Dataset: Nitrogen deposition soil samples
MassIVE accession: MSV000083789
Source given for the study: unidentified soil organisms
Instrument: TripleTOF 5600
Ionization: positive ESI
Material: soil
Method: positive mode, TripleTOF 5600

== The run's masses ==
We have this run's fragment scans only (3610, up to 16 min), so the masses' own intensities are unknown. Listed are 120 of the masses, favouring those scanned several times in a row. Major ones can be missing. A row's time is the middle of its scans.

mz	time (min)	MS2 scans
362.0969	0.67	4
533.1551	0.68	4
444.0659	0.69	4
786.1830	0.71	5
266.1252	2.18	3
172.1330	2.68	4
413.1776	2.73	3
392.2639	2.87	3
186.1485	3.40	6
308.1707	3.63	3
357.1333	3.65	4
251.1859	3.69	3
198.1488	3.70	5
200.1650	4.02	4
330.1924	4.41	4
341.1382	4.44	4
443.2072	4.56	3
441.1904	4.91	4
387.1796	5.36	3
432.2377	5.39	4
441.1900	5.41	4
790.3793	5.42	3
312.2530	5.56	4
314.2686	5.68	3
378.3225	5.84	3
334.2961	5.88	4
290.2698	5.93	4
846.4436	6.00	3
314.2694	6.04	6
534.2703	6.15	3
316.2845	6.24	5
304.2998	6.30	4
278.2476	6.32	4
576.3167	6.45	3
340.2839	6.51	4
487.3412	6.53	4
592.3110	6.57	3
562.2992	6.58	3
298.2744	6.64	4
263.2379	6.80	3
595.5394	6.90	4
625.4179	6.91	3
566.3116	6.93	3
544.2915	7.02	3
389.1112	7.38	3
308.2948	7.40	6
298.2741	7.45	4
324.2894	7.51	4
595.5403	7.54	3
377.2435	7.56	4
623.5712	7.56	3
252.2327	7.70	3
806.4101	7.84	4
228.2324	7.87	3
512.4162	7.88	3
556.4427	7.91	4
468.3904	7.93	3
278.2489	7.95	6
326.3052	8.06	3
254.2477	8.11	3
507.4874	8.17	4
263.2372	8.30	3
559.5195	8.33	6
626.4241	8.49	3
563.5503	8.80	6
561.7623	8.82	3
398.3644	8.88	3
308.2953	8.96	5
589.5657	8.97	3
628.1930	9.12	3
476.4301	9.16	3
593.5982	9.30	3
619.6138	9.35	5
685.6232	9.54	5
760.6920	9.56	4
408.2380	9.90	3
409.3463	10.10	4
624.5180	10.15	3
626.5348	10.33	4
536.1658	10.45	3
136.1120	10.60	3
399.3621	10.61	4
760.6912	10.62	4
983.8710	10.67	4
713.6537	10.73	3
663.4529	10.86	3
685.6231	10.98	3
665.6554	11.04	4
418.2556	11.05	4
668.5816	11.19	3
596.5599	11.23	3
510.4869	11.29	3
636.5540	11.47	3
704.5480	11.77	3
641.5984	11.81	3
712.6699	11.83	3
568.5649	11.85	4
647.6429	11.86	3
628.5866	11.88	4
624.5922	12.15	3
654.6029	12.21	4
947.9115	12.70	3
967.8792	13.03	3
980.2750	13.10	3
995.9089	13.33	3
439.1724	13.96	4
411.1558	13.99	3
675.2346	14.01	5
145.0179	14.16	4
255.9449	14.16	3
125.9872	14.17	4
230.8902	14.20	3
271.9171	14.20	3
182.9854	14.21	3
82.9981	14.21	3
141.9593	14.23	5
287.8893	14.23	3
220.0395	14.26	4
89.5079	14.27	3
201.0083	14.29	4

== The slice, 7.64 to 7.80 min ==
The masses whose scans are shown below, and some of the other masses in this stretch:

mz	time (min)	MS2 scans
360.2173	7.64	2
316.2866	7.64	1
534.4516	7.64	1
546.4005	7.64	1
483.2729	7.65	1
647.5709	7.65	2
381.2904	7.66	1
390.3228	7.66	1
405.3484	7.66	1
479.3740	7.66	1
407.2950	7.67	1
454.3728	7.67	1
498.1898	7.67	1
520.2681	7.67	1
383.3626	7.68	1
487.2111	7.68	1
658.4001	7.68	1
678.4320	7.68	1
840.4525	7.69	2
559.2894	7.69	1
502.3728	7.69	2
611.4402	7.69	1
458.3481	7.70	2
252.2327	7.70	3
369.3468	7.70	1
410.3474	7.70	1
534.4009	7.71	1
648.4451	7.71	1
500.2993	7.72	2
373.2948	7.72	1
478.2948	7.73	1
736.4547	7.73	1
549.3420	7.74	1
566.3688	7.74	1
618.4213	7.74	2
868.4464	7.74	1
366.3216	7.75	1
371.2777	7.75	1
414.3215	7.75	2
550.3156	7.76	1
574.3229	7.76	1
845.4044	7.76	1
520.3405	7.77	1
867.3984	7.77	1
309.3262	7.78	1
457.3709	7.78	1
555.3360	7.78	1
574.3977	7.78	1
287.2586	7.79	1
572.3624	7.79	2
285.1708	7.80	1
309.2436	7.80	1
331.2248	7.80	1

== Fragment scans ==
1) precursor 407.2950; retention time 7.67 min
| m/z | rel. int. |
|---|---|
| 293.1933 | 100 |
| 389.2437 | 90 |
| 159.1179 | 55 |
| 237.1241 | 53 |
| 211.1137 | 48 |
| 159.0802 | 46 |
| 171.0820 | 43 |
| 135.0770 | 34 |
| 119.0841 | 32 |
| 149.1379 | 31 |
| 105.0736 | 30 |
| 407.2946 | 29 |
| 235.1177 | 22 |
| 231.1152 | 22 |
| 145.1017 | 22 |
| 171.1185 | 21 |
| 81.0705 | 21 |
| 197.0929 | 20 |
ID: By mass alone: 159.1179 C12H15+, 145.1017 C11H13+, 81.0705 C6H9+. Formula: undetermined. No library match.

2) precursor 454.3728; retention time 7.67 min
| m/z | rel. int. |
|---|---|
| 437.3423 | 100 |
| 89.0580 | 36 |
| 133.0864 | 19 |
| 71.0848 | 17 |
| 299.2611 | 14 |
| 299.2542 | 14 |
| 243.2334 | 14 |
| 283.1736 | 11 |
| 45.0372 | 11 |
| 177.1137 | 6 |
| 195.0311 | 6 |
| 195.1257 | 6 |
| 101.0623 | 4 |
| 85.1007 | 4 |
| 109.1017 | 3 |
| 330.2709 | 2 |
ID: Ion formula C23H52NO7+; adduct and structure open. This scan alone may not settle the call.

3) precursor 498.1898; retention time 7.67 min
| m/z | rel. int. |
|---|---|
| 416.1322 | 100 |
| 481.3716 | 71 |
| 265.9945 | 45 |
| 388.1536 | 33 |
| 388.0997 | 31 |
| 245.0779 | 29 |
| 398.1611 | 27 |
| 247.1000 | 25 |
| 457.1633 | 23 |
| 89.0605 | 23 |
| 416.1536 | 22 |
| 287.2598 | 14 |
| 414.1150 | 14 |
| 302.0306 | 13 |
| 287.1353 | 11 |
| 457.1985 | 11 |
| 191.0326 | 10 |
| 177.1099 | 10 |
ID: By mass alone: 89.0605 C4H9O2+. Formula: undetermined. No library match.

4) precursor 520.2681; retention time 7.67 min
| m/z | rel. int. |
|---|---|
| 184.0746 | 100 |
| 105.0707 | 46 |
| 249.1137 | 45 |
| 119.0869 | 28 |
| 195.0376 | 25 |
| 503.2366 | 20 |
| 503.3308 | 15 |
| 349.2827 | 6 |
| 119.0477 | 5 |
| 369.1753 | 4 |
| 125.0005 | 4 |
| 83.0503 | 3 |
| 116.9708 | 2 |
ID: By mass alone: 105.0707 C8H9+. Ranked ion formulas (unconfirmed): C24H43NO9P+ 0.26. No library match.

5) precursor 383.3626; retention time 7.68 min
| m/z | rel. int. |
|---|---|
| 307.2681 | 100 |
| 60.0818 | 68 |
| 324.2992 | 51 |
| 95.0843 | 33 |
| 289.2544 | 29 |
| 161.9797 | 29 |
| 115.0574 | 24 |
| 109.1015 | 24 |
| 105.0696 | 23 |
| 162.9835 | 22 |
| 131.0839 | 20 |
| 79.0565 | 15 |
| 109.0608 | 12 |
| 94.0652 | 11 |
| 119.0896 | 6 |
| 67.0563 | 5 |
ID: By mass alone: 109.1015 C8H13+, 94.0652 C6H8N+, 60.0818 C3H10N+. Formula: undetermined. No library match.

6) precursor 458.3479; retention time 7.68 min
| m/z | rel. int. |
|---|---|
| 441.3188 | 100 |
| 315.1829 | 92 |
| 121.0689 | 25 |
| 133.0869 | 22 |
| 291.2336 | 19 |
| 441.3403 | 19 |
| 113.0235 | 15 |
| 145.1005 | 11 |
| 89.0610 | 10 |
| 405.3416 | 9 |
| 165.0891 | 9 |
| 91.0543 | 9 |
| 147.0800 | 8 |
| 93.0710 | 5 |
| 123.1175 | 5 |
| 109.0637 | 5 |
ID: Losses from the precursor: NH3 to 441.3188. Fragment formulas: 441.3188 C25H45O6+, 315.1829 C16H27O6+. [M+NH4]+ of C25H44O6; a weak lead is CCCCCCC(C)(C)c1ccc(OCCOCCOCCOCCOCCO)cc1 or something close to it. Estimated probability 0.52. Class: Benzene and substituted derivatives.
Candidates for C25H44O6 [M+NH4]+, with the chance of each:
- CCCCCCC(C)(C)c1ccc(OCCOCCOCCOCCOCCO)cc1 0.39
- CCCCCCCCCc1ccc(OCCOCCOCCOCCOCCO)cc1 0.06
- CCC(C)CCC(CC)c1ccc(OCCOCCOCCOCCOCCO)cc1 0.04
- CCCCCC(C)(CC)c1ccc(OCCOCCOCCOCCOCCO)cc1 0.04
- other 0.47

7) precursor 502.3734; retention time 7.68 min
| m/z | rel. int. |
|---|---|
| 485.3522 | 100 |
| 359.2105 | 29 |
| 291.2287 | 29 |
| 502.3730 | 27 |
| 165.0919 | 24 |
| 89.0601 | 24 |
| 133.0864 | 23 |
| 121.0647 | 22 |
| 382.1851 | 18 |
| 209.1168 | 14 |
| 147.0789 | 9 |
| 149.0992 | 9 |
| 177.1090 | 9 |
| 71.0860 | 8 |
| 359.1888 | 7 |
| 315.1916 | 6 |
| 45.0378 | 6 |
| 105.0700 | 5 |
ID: Best ion formula, uncertain: C27H52NO7+. This scan alone may not settle the call.

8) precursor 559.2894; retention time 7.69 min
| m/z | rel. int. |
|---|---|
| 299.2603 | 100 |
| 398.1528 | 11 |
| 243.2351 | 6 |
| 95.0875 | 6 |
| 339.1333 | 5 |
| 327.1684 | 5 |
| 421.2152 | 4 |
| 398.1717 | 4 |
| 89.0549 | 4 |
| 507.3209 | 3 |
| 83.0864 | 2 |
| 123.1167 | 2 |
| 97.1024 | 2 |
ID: Likely the lipid LPI 15:0 (C24H47O12P, [M+H]+). This scan alone may not settle the call. Estimated probability 0.76.

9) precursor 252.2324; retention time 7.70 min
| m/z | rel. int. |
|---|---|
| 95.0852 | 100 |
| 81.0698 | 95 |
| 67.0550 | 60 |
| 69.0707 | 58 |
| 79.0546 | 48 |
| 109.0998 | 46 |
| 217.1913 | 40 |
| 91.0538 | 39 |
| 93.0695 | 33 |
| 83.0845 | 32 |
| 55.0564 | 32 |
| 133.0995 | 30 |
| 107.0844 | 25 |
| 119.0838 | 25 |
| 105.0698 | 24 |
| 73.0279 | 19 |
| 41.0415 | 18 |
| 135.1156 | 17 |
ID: Ion formula C16H30NO+; adduct and structure open. Estimated probability 1.00. Class: Fatty Acyls.

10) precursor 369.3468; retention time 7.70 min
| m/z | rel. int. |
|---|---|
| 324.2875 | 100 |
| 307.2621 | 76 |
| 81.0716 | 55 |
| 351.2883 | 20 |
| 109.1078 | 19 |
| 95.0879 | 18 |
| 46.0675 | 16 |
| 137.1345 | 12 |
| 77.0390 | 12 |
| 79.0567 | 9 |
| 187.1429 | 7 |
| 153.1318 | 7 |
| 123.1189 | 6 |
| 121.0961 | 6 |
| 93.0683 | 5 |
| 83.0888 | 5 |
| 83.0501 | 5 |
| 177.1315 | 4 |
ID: Losses from the precursor: C2H7N to 324.2875. Ion formula C22H45N2O2+; adduct and structure open. This scan alone may not settle the call. Much of the strong signal is not assigned to this ion.

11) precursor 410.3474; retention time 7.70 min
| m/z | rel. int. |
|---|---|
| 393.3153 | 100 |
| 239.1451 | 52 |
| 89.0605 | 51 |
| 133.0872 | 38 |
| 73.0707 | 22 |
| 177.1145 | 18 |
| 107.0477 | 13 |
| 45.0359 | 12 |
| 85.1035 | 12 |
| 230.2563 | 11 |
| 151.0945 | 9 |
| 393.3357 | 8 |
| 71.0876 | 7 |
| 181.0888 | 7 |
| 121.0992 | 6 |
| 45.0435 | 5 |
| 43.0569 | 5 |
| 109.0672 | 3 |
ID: Ion formula C21H48NO6+; adduct and structure open. This scan alone may not settle the call.

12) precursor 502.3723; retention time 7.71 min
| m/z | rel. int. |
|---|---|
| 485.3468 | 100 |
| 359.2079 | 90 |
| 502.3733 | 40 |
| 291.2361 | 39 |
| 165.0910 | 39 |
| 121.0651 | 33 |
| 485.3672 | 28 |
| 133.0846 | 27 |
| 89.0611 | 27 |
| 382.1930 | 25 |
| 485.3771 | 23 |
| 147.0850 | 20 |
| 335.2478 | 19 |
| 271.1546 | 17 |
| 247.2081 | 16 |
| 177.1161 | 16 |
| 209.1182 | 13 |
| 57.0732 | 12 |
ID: Losses from the precursor: NH3 to 485.3468. Best ion formula, uncertain: C27H52NO7+. This scan alone may not settle the call. Estimated probability 0.83.

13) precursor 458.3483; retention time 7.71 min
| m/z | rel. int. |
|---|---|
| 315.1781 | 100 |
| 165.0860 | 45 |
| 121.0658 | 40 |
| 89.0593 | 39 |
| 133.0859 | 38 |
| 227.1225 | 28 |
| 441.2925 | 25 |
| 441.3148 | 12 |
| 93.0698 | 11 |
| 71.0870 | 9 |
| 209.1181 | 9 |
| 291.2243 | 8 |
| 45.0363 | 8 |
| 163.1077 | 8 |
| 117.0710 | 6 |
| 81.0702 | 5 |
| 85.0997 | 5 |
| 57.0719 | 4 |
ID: By mass alone: 121.0658 C8H9O+, 93.0698 C7H9+, 89.0593 C4H9O2+, 81.0702 C6H9+. Formula: undetermined. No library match.

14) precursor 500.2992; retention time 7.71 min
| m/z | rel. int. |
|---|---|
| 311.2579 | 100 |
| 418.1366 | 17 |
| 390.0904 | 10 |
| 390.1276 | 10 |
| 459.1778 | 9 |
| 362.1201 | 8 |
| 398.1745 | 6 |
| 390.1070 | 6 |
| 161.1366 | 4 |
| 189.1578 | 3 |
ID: Best ion formula, uncertain: C22H47NO9P+. Another ion of the same compound would help confirm this. Estimated probability 0.79.

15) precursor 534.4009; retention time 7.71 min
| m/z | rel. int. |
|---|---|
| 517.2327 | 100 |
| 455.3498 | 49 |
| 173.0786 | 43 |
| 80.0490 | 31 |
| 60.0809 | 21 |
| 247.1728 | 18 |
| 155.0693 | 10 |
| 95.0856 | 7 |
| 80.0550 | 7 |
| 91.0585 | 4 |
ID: By mass alone: 95.0856 C7H11+, 60.0809 C3H10N+. Formula: undetermined. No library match.

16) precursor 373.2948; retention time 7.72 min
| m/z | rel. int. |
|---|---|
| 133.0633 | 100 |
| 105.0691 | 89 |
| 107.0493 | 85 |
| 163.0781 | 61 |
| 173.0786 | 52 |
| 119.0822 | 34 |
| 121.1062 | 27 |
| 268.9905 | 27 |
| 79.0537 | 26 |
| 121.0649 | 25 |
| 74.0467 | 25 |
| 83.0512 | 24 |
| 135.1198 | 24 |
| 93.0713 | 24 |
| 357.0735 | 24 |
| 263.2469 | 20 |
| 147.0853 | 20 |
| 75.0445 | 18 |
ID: By mass alone: 93.0713 C7H9+, 75.0445 C3H7O2+. Ranked ion formulas (unconfirmed): C21H41O5+ 0.33. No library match.

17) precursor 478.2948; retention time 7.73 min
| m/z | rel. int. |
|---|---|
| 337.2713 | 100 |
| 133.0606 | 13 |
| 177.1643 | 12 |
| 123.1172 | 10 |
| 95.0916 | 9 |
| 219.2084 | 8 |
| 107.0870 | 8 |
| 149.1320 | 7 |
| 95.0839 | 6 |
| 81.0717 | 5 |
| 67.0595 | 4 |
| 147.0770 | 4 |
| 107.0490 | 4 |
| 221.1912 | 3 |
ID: Assigned product ions: 337.2713 C21H37O3+, 177.1643 C13H21+. Level 3: LPE 18:2 | C23H44NO7P | [M+H]+.

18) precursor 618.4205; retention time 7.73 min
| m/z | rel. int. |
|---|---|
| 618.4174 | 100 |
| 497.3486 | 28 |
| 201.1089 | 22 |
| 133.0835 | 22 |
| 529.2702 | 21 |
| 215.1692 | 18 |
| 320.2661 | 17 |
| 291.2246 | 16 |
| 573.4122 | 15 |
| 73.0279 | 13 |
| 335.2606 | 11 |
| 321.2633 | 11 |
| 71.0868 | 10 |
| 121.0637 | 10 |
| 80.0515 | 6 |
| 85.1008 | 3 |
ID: By mass alone: 85.1008 C6H13+, 73.0279 C3H5O2+, 71.0868 C5H11+. Formula: undetermined. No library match.

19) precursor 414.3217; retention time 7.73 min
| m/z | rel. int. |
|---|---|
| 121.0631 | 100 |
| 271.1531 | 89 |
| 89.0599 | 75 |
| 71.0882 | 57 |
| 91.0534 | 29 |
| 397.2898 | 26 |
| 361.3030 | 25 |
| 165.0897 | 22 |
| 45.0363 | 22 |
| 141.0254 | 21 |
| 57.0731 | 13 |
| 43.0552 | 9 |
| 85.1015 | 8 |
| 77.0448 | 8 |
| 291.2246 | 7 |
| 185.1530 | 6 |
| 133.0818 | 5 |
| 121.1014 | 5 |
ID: Ion formula C23H44NO5+; adduct and structure open. This scan alone may not settle the call.

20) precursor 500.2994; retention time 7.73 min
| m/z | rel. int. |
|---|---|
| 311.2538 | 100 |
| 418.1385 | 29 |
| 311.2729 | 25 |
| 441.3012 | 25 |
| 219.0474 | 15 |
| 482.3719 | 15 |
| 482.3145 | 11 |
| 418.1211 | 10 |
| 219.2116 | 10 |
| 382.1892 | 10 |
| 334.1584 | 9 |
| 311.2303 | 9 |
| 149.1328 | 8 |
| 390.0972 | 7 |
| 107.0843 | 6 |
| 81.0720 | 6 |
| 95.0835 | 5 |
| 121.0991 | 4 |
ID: Fragments: 441.3012 C21H46O7P+, 219.2116 C16H27+, 149.1328 C11H17+, 107.0843 C8H11+. Best ion formula, uncertain: C22H47NO9P+.

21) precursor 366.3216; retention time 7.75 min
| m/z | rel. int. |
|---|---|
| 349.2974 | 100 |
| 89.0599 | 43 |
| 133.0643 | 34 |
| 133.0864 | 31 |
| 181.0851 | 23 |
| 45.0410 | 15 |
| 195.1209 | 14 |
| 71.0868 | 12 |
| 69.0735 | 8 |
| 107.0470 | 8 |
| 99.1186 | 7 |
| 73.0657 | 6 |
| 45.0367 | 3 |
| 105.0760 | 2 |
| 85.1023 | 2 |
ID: Likely formula C19H40O5 ([M+NH4]+, ion C19H44NO5+). Estimated probability 0.96. Class: Organooxygen compounds.
Candidates for C19H40O5 [M+NH4]+, with the chance of each:
- 2-[2-[2-(2-undecoxyethoxy)ethoxy]ethoxy]ethanol, CCCCCCCCCCCOCCOCCOCCOCCO 0.49
- 2-[2-[2-[2-(8-methyldecoxy)ethoxy]ethoxy]ethoxy]ethanol, CCC(C)CCCCCCCOCCOCCOCCOCCO 0.06
- 2-[2-[2-[2-(9-methyldecoxy)ethoxy]ethoxy]ethoxy]ethanol, CC(C)CCCCCCCCOCCOCCOCCOCCO 0.04
- 2-[2-[2-[2-(5-methyldecoxy)ethoxy]ethoxy]ethoxy]ethanol, CCCCCC(C)CCCCOCCOCCOCCOCCO 0.04
- 2-[2-[2-[2-(3-methyldecoxy)ethoxy]ethoxy]ethoxy]ethanol, CCCCCCCC(C)CCOCCOCCOCCOCCO 0.03
- other 0.34

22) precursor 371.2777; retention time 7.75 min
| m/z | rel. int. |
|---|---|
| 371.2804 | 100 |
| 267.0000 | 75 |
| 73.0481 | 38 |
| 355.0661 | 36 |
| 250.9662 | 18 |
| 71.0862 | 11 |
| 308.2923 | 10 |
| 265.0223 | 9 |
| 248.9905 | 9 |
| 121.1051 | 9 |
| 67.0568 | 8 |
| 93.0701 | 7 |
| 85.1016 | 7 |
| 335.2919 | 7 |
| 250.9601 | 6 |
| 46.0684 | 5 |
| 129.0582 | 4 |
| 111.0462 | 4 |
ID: Appears at about the same time as scan 21, and the two masses fit one molecule, C19H40O5, as [M+NH4]+ there and [M+Na]+ here. So this ion is probably C19H40NaO5+.

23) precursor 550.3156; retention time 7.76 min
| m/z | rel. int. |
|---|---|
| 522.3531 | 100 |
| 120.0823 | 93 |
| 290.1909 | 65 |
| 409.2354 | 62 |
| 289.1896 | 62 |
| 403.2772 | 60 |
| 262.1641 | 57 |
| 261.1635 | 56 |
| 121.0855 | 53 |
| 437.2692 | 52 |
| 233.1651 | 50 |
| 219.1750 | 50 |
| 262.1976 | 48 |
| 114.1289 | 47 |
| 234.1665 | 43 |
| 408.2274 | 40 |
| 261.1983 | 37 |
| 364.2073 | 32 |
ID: By mass alone: 121.0855 C5H13O3+, 114.1289 C7H16N+. Formula: undetermined. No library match.

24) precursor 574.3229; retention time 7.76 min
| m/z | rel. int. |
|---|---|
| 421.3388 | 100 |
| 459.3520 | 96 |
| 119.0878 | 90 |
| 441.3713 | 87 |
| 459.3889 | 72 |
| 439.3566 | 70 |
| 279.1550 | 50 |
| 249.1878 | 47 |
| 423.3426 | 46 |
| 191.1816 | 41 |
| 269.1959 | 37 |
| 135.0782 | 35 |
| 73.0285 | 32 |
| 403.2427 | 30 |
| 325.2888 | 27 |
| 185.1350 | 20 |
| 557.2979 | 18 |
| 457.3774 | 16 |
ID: Losses from the precursor: NH3 to 557.2979. By mass alone: 73.0285 C3H5O2+. Formula: undetermined. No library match.

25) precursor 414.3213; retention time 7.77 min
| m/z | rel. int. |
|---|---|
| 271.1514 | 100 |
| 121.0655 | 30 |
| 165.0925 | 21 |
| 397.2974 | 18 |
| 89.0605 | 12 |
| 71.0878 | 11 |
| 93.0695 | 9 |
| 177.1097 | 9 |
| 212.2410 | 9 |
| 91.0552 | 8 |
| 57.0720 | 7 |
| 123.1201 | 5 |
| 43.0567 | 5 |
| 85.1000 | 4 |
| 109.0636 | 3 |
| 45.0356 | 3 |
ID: Ion formula C23H44NO5+; adduct and structure open. This scan alone may not settle the call.

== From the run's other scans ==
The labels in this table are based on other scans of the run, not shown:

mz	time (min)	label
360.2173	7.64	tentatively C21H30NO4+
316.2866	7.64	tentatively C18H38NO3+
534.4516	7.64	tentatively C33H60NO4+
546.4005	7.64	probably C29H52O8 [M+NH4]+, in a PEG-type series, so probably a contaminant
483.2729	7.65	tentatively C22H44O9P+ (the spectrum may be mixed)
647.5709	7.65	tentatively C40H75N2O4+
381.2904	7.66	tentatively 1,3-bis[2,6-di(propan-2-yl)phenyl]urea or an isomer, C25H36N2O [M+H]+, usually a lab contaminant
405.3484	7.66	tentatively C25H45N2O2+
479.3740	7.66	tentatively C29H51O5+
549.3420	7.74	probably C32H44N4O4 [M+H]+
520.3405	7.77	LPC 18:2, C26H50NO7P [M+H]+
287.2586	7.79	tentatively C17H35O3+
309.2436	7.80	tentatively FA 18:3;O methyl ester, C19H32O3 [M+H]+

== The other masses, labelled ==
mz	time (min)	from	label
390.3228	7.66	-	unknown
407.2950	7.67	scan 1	unknown
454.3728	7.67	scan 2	probably C23H52NO7+, in a PEG-type series, so probably a contaminant
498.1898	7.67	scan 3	unknown
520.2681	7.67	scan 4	unknown
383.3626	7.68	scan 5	unknown
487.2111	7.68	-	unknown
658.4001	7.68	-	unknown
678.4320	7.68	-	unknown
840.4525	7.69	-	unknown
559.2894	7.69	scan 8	likely LPI 15:0, C24H47O12P [M+H]+
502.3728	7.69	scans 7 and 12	tentatively C27H52NO7+, in a PEG-type series, so probably a contaminant
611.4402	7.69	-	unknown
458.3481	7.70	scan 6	tentatively CCCCCCC(C)(C)c1ccc(OCCOCCOCCOCCOCCO)cc1 or an isomer, C25H44O6 [M+NH4]+, usually a lab contaminant
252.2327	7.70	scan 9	C16H30NO+
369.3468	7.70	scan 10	probably C22H45N2O2+ (the spectrum may be mixed)
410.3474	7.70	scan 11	probably C21H48NO6+, in a PEG-type series, so probably a contaminant
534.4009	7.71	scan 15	unknown
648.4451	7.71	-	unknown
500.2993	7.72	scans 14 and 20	tentatively C22H47NO9P+
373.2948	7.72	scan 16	unknown
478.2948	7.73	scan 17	LPE 18:2, C23H44NO7P [M+H]+
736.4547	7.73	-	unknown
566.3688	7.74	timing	probably [M+NH4]+ of the molecule that gives 549.3420 (C32H44N4O4)
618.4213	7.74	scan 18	unknown
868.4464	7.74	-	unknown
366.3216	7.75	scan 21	probably C19H40O5 [M+NH4]+
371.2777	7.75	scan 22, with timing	probably [M+Na]+ of the molecule that gives 366.3216 (C19H40O5)
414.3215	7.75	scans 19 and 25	probably C23H44NO5+, in a PEG-type series, so probably a contaminant
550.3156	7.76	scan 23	unknown
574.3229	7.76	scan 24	unknown
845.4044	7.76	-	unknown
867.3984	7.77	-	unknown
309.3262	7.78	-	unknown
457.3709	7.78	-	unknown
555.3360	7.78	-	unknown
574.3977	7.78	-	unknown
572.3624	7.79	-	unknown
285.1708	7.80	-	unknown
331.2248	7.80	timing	probably [M+Na]+ of the molecule that gives 309.2436 (tentatively FA 18:3;O methyl ester)

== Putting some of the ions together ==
- At 7.74 min, 2 masses probably come from one molecule, C32H44N4O4: 549.3420 [M+H]+ and 566.3688 [M+NH4]+.
- At 7.75 min, 2 masses probably come from one molecule, C19H40O5: 366.3216 [M+NH4]+ and 371.2777 [M+Na]+.
- At 7.80 min, 2 masses probably come from one molecule, tentatively FA 18:3;O methyl ester (C19H32O3): 309.2436 [M+H]+ and 331.2248 [M+Na]+.